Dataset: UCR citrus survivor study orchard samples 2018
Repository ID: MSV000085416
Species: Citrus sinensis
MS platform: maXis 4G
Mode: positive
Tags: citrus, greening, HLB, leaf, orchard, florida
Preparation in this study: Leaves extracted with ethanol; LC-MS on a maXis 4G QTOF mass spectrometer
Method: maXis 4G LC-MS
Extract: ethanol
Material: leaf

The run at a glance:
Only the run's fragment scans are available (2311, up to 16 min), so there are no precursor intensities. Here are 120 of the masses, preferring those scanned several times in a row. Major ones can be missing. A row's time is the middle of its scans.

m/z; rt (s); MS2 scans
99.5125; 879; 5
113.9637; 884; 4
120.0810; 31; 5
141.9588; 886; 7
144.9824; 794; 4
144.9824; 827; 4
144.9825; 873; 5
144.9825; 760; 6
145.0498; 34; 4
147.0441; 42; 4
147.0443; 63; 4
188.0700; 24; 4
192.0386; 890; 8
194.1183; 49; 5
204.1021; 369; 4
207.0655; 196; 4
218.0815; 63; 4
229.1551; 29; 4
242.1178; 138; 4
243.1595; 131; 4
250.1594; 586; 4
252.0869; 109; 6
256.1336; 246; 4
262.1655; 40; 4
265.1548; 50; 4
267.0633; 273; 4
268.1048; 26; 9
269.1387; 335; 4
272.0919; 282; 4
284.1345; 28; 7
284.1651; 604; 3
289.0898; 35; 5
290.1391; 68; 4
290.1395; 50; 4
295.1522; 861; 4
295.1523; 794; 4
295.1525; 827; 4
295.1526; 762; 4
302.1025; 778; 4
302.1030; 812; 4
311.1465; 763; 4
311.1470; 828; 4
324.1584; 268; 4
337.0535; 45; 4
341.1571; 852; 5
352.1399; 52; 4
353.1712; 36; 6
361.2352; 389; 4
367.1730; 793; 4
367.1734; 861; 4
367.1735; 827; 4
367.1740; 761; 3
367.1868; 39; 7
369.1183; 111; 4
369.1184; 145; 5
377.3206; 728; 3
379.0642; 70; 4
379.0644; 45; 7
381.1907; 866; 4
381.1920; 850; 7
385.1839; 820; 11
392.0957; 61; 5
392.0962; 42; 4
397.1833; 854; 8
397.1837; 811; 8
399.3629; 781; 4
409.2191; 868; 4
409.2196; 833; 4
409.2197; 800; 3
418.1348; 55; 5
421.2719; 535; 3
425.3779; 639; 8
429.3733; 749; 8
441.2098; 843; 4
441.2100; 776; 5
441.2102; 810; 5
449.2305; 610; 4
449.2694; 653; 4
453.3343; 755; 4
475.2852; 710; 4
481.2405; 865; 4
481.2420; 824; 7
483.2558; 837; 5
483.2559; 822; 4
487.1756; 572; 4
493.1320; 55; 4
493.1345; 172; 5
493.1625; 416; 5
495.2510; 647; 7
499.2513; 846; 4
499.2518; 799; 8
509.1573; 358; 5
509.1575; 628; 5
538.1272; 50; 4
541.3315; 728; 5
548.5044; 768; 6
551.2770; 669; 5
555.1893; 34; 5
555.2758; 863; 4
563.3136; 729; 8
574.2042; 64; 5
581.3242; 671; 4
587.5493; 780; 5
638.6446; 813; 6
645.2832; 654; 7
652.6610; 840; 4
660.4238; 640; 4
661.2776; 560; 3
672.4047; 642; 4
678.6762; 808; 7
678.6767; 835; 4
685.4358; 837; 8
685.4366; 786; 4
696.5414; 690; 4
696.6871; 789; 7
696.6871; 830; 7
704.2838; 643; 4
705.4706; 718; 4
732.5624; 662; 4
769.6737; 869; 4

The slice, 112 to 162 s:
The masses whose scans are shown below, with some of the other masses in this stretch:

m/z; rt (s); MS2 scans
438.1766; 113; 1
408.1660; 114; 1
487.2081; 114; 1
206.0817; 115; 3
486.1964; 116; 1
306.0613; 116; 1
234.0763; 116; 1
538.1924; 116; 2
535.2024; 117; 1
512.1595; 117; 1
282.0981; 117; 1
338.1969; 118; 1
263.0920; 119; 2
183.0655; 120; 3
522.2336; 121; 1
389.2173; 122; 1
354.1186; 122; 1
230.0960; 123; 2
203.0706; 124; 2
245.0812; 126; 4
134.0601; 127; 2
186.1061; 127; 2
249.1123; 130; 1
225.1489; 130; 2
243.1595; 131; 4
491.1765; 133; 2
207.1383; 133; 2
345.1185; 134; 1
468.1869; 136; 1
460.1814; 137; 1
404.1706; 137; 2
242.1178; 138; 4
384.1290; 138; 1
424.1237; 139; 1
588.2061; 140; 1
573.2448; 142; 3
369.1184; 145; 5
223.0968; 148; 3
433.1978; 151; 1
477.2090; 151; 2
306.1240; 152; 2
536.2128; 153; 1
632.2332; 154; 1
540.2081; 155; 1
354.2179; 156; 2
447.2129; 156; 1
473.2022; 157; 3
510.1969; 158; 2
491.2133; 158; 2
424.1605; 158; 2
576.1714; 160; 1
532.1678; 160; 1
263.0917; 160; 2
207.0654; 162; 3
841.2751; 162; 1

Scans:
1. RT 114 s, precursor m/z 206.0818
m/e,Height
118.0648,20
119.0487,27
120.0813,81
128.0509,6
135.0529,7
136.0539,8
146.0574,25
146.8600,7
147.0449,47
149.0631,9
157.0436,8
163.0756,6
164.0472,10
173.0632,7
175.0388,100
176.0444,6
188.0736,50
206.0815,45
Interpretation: The ion is C11H12NO3+. May be an in-source fragment.
Peak formulas, by exact mass:
206.0815 precursor
175.0388 C10H7O3+ (CH5N lost)
163.0756 C10H11O2+ (HNCO lost)
147.0449 C9H7O2+ (C2H5NO lost)
120.0813 C8H10N+ (C3H2O3 lost)
119.0487 C8H7O+ (C3H5NO2 lost)
118.0648 C8H8N+ (C3H4O3 lost)

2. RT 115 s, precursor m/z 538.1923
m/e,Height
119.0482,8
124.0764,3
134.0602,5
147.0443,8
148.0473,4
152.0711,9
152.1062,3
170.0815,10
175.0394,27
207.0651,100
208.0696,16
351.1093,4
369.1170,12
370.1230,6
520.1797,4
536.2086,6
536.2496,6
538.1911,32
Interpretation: The ion is C25H32NO12+.
Peak formulas, by exact mass:
538.1911 precursor
207.0651 C11H11O4+
175.0394 C10H7O3+
170.0815 C8H12NO3+
152.0711 C8H10NO2+
147.0443 C9H7O2+
134.0602 C8H8NO+

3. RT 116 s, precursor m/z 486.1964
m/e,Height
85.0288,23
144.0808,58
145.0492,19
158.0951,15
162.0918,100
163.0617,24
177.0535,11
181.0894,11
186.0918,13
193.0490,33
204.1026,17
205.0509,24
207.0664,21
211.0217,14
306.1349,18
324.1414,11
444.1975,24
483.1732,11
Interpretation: Small ions: 144.0808 C10H10N+, 85.0288 C4H5O2+. Formula: undetermined. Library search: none.

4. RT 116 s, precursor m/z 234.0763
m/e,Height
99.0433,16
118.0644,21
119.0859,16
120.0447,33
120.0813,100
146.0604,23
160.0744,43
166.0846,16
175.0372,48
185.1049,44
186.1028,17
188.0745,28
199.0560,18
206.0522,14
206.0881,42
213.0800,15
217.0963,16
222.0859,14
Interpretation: C12H12NO4+; most likely C12H11NO4 as [M+H]+. No structure assigned. Much of the strong signal is not assigned to this ion.

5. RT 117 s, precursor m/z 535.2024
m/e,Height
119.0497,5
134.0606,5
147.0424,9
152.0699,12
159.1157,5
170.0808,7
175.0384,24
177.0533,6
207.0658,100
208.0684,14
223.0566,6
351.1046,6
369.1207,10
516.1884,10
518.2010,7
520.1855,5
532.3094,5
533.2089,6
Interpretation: Level 4: C23H25F3N8O4 | [M+H]+.

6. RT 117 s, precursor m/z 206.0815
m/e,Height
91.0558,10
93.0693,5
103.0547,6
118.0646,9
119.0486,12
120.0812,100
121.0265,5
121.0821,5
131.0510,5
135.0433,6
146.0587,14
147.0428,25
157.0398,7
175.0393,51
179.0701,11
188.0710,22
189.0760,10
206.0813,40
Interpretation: The ion is C11H12NO3+. May be an in-source fragment.
Peak formulas, by exact mass:
206.0813 precursor
188.0710 C11H10NO2+ (H2O lost)
179.0701 C10H11O3+ (HCN lost)
175.0393 C10H7O3+ (CH5N lost)
135.0433 C8H7O2+ (C3H5NO lost)
120.0812 C8H10N+ (C3H2O3 lost)
119.0486 C8H7O+ (C3H5NO2 lost)
118.0646 C8H8N+ (C3H4O3 lost)
103.0547 C8H7+ (C3H5NO3 lost)
93.0693 C7H9+ (C4H3NO3 lost)

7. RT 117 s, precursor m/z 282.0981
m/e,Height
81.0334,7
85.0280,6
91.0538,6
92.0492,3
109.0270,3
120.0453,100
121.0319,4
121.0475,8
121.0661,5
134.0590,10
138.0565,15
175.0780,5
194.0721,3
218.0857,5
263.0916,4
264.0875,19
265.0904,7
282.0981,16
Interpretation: Losses from the precursor: H2O to 264.0875, C6H10O5 to 120.0453. Small ions: 91.0538 C7H7+, 85.0280 C4H5O2+, 81.0334 C5H5O+. Formula: undetermined. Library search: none.

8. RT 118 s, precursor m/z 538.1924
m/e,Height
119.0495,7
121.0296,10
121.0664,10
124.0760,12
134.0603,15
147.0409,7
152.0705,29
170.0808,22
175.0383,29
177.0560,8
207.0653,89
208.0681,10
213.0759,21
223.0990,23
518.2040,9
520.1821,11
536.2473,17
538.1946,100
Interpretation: The ion is C25H32NO12+.
Peak formulas, by exact mass:
538.1946 precursor
520.1821 C25H30NO11+ (H2O lost)
223.0990 C15H13NO+•
213.0759 C10H13O5+
207.0653 C11H11O4+
175.0383 C10H7O3+
170.0808 C8H12NO3+
152.0705 C8H10NO2+
134.0603 C8H8NO+
124.0760 C7H10NO+
119.0495 C8H7O+

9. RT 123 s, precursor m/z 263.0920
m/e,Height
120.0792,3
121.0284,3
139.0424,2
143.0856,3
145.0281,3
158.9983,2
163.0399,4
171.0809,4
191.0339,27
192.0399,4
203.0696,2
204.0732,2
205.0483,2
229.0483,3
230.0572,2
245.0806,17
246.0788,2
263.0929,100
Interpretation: Losses from the precursor: H2O to 245.0806. Candidate ion formulas, none certain: C14H15O5+ 0.94. The first would be C14H14O5 as [M+H]+. If C14H15O5+: fragment formulas: 245.0806 C14H13O4+, 203.0696 C12H11O3+, 191.0339 C10H7O4+, 171.0809 C12H11O+, 163.0399 C9H7O3+, 145.0281 C9H5O2+, 143.0856 C11H11+, 121.0284 C7H5O2+. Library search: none.

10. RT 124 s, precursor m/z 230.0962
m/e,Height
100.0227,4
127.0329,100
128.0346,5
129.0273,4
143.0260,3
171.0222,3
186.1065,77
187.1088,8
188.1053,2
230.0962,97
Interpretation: Neutral formula C9H15N3O2S ([M+H]+); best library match Ergothioneine, SMILES C[N+](C)(C)C(Cc1c[nH]c(=S)[nH]1)C(=O)[O-].
Peak formulas, by exact mass:
230.0962 precursor
186.1065 C8H16N3S+ (CO2 lost)
171.0222 C6H7N2O2S+ (C3H9N lost)
127.0329 C5H7N2S+ (C4H9NO2 lost)

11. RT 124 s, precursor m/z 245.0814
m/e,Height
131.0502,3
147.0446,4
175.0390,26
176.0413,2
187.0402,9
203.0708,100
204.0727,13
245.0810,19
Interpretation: The ion is C14H13O4+. Class: Coumarins and derivatives.
Peak formulas, by exact mass:
245.0810 precursor
203.0708 C12H11O3+ (C2H2O lost)
175.0390 C10H7O3+ (C4H6O lost)
147.0446 C9H7O2+ (C5H6O2 lost)

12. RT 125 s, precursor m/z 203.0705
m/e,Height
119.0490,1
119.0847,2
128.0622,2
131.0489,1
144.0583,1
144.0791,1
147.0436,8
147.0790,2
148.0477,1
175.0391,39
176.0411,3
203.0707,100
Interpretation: The ion is C12H11O3+. Class: Coumarins and derivatives. May be an in-source fragment.
Peak formulas, by exact mass:
203.0707 precursor
175.0391 C10H7O3+ (C2H4 lost)
147.0436 C9H7O2+ (C3H4O lost)
119.0847 C9H11+ (C3O3 lost)

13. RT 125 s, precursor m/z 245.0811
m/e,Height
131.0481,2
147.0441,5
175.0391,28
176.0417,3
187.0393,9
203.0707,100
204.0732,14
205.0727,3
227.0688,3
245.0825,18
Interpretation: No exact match. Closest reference: Khellactone, CC1(C)Oc2ccc3ccc(=O)oc3c2C(O)C1O ([M+H]+ 263.0914), shifted by -18.0106 (-H2O). That gives C14H13O4+. The scaffold is a hypothesis.
Peak formulas, by exact mass:
245.0825 precursor
203.0707 C12H11O3+ (C2H2O lost)
187.0393 C11H7O3+ (C3H6O lost)
175.0391 C10H7O3+ (C4H6O lost)
147.0441 C9H7O2+ (C5H6O2 lost)

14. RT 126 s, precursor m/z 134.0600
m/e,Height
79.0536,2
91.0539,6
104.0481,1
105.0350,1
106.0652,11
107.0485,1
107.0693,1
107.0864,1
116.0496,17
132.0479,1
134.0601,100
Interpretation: The ion is C8H8NO+.
Peak formulas, by exact mass:
134.0601 precursor
116.0496 C8H6N+ (H2O lost)
106.0652 C7H8N+ (CO lost)
91.0539 C7H7+ (HNCO lost)
79.0536 C6H7+ (C2HNO lost)
Structure candidates, most likely first:
Isoindolin-1-one, OC1=NCc2ccccc21 as [M+H]+ 0.12
2-Oxindole, O=C1Cc2ccccc2N1 as [M+H]+ 0.07
N-Methylanthranilic Acid, CNc1ccccc1C(=O)O as [M+H-H2O]+ 0.05
other 0.76

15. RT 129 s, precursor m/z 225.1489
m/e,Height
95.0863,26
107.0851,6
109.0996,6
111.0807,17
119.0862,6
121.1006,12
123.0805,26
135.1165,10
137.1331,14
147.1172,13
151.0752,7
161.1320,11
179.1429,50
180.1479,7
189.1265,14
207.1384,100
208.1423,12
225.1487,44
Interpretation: The ion is C13H21O3+.
Peak formulas, by exact mass:
225.1487 precursor
207.1384 C13H19O2+ (H2O lost)
179.1429 C12H19O+ (CH2O2 lost)
161.1320 C12H17+ (CH2O2 + H2O lost)
151.0752 C9H11O2+ (C4H10O lost)
147.1172 C11H15+ (C2H6O3 lost)
137.1331 C10H17+ (C3H4O3 lost)
135.1165 C10H15+ (C3H6O3 lost)
123.0805 C8H11O+ (C5H10O2 lost)
121.1006 C9H13+ (C4H8O3 lost)
119.0862 C9H11+ (C4H10O3 lost)
111.0807 C7H11O+ (C6H10O2 lost)
107.0851 C8H11+ (C5H10O3 lost)
95.0863 C7H11+ (C6H10O3 lost)

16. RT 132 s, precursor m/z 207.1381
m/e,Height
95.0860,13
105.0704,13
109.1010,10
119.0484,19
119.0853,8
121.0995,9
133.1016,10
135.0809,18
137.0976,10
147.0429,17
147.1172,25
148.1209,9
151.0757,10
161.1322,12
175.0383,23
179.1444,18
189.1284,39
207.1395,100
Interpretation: The ion is C13H19O2+. May be an in-source fragment.
Peak formulas, by exact mass:
207.1395 precursor
189.1284 C13H17O+ (H2O lost)
161.1322 C12H17+ (CH2O2 lost)
151.0757 C9H11O2+ (C4H8 lost)
147.1172 C11H15+ (C2H4O2 lost)
135.0809 C9H11O+ (C4H8O lost)
133.1016 C10H13+ (C3H6O2 lost)
119.0853 C9H11+ (C4H8O2 lost)
119.0484 C8H7O+ (C5H12O lost)
109.1010 C8H13+ (C5H6O2 lost)
105.0704 C8H9+ (C5H10O2 lost)
95.0860 C7H11+ (C6H8O2 lost)

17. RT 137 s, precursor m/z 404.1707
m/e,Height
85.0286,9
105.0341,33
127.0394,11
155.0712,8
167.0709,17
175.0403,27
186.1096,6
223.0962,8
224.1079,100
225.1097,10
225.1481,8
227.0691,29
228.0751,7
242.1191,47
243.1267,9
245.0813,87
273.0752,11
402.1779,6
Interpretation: C21H26NO7+; most likely C21H25NO7 as [M+H]+. No structure assigned.
Peak formulas, by exact mass:
273.0752 C15H13O5+ (C6H13NO2 lost)
245.0813 C14H13O4+ (C7H13NO3 lost)
225.1481 C13H21O3+ (C8H5NO4 lost)
224.1079 C15H14NO+ (C6H12O6 lost)
223.0962 C12H15O4+ (C9H11NO3 lost)
167.0709 C9H11O3+
155.0712 C8H11O3+
127.0394 C6H7O3+
105.0341 C7H5O+
85.0286 C4H5O2+
Structure candidates for C21H25NO7 [M+H]+, most likely first:
O=C(NCC(OC1OC(CO)C(O)C(O)C1O)c1ccccc1)c1ccccc1 0.49
other 0.51

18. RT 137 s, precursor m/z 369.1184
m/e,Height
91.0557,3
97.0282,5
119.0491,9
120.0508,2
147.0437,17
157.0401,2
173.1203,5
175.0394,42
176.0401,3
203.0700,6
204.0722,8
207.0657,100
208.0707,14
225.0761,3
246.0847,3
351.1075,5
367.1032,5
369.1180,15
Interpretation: C17H21O9+; most likely C17H20O9 as [M+H]+. No structure assigned. Class: Cinnamic acids and derivatives.
Peak formulas, by exact mass:
369.1180 precursor
351.1075 C17H19O8+ (H2O lost)
207.0657 C11H11O4+ (C6H10O5 lost)
203.0700 C12H11O3+ (C5H10O6 lost)
175.0394 C10H7O3+ (C7H14O6 lost)
147.0437 C9H7O2+
119.0491 C8H7O+
97.0282 C5H5O2+

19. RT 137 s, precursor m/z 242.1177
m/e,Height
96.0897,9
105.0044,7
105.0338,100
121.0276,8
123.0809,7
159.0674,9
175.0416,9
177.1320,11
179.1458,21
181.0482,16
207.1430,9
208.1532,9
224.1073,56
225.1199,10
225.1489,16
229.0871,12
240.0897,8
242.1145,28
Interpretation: The ion is C15H16NO2+. Class: Benzene and substituted derivatives. May be an in-source fragment.
Peak formulas, by exact mass:
224.1073 C15H14NO+ (H2O lost)
123.0809 C8H11O+ (C7H5NO lost)
121.0276 C7H5O2+ (C8H11N lost)
105.0338 C7H5O+ (C8H11NO lost)

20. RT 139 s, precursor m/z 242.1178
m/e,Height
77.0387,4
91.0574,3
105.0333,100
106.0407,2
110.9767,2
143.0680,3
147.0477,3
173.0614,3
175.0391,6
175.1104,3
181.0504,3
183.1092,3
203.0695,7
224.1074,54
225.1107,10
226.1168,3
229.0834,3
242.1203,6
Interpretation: The ion is C15H16NO2+. Class: Benzene and substituted derivatives. May be an in-source fragment.
Peak formulas, by exact mass:
242.1203 precursor
224.1074 C15H14NO+ (H2O lost)
105.0333 C7H5O+ (C8H11NO lost)

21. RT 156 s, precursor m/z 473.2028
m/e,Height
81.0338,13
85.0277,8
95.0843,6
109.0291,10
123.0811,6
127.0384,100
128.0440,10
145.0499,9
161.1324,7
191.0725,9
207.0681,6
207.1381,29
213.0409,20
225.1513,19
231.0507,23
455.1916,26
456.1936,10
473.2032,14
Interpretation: The ion is C22H33O11+.
Peak formulas, by exact mass:
473.2032 precursor
455.1916 C22H31O10+ (H2O lost)
231.0507 C9H11O7+
207.1381 C13H19O2+
161.1324 C12H17+
145.0499 C6H9O4+
127.0384 C6H7O3+
123.0811 C8H11O+
109.0291 C6H5O2+
85.0277 C4H5O2+
81.0338 C5H5O+

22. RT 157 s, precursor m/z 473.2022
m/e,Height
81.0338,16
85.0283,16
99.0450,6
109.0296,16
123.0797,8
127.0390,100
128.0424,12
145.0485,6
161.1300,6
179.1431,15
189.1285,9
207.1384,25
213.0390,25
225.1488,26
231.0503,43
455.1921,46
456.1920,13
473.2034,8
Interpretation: The ion is C22H33O11+.
Peak formulas, by exact mass:
473.2034 precursor
455.1921 C22H31O10+ (H2O lost)
231.0503 C9H11O7+
225.1488 C13H21O3+
213.0390 C9H9O6+
207.1384 C13H19O2+
189.1285 C13H17O+
179.1431 C12H19O+
127.0390 C6H7O3+
123.0797 C8H11O+
99.0450 C5H7O2+
85.0283 C4H5O2+
81.0338 C5H5O+

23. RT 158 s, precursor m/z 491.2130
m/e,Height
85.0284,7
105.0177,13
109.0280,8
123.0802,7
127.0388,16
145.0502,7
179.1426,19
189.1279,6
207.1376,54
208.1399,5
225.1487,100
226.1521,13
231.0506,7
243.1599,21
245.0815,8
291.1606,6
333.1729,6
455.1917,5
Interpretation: C22H35O12+; most likely C22H34O12 as [M+H]+. No structure assigned.
Peak formulas, by exact mass:
455.1917 C22H31O10+ (2 H2O lost)
245.0815 C14H13O4+
243.1599 C13H23O4+
231.0506 C9H11O7+
225.1487 C13H21O3+
207.1376 C13H19O2+
189.1279 C13H17O+
179.1426 C12H19O+
145.0502 C6H9O4+
127.0388 C6H7O3+
123.0802 C8H11O+
109.0280 C6H5O2+
105.0177 C3H5O4+
85.0284 C4H5O2+

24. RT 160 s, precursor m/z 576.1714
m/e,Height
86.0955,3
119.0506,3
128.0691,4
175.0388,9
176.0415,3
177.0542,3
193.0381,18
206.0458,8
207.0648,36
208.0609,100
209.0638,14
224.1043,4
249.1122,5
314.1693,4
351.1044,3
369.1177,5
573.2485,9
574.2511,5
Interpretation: Tentative composition C27H30NO13+.
Peak formulas, by exact mass:
369.1177 C17H21O9+
249.1122 C14H17O4+
208.0609 C10H10NO4+
207.0648 C11H11O4+
206.0458 C10H8NO4+
193.0381 C9H7NO4+•
175.0388 C10H7O3+

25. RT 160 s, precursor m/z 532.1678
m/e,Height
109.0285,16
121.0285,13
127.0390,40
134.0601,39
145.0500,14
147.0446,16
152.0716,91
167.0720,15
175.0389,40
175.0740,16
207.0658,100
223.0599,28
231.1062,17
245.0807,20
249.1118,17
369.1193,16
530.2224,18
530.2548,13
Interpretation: Tentative composition C22H30NO14+.
Peak formulas, by exact mass:
369.1193 C17H21O9+ (C5H9NO5 lost)
249.1118 C14H17O4+
245.0807 C14H13O4+
223.0599 C11H11O5+
207.0658 C11H11O4+
175.0389 C10H7O3+
152.0716 C8H10NO2+
147.0446 C9H7O2+
145.0500 C6H9O4+
134.0601 C8H8NO+
127.0390 C6H7O3+
121.0285 C7H5O2+
109.0285 C6H5O2+

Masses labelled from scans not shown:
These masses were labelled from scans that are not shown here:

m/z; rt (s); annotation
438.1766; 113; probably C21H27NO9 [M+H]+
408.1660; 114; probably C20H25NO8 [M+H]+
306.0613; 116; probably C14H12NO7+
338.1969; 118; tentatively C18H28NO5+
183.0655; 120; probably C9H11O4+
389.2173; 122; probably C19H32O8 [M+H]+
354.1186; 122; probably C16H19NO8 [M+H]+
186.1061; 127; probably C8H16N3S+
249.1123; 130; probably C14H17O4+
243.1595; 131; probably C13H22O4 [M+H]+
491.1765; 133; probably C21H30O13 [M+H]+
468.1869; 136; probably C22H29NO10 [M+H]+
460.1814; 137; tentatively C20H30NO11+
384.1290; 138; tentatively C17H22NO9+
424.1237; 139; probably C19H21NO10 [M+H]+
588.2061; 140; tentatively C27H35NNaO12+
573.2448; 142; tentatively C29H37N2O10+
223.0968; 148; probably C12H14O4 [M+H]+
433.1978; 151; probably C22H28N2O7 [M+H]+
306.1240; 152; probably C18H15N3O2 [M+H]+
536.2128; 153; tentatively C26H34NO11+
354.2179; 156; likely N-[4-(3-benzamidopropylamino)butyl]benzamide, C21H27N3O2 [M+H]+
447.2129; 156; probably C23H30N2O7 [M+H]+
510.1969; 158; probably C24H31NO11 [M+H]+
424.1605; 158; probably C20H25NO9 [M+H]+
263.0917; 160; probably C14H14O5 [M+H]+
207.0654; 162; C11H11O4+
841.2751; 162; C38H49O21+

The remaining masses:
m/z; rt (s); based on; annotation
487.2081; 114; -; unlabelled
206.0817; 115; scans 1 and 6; C11H12NO3+
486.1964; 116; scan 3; unlabelled
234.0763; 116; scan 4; probably C12H11NO4 [M+H]+ (the spectrum may be mixed)
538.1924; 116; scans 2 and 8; C25H32NO12+
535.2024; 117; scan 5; probably C23H25F3N8O4 [M+H]+
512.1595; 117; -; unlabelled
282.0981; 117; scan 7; unlabelled
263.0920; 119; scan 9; unlabelled
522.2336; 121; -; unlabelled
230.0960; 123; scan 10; putatively Ergothioneine, C9H15N3O2S [M+H]+
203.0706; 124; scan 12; C12H11O3+
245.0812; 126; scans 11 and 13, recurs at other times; C14H13O4+ (perhaps background, or a peak's tail)
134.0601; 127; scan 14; C8H8NO+
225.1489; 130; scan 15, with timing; probably [M+H-H2O]+ of the molecule that gives 243.1595 (C13H22O4)
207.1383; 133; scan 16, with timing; probably [M+H-2H2O]+ of the molecule that gives 243.1595 (C13H22O4)
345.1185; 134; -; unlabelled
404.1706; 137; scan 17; probably C21H25NO7 [M+H]+
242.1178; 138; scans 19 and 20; C15H16NO2+
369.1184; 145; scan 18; probably C17H20O9 [M+H]+
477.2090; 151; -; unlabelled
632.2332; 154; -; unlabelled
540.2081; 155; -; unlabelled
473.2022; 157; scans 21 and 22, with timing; probably [M+H-H2O]+ of the molecule that gives 491.2133 (C22H34O12)
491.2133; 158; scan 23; probably C22H34O12 [M+H]+
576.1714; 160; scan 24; tentatively C27H30NO13+
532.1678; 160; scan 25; tentatively C22H30NO14+

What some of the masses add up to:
- At 131 s, 3 masses probably come from one molecule, C13H22O4: 243.1595 [M+H]+, 225.1489 [M+H-H2O]+ and 207.1383 [M+H-2H2O]+.
- At 158 s, 2 masses probably come from one molecule, C22H34O12: 491.2133 [M+H]+ and 473.2022 [M+H-H2O]+.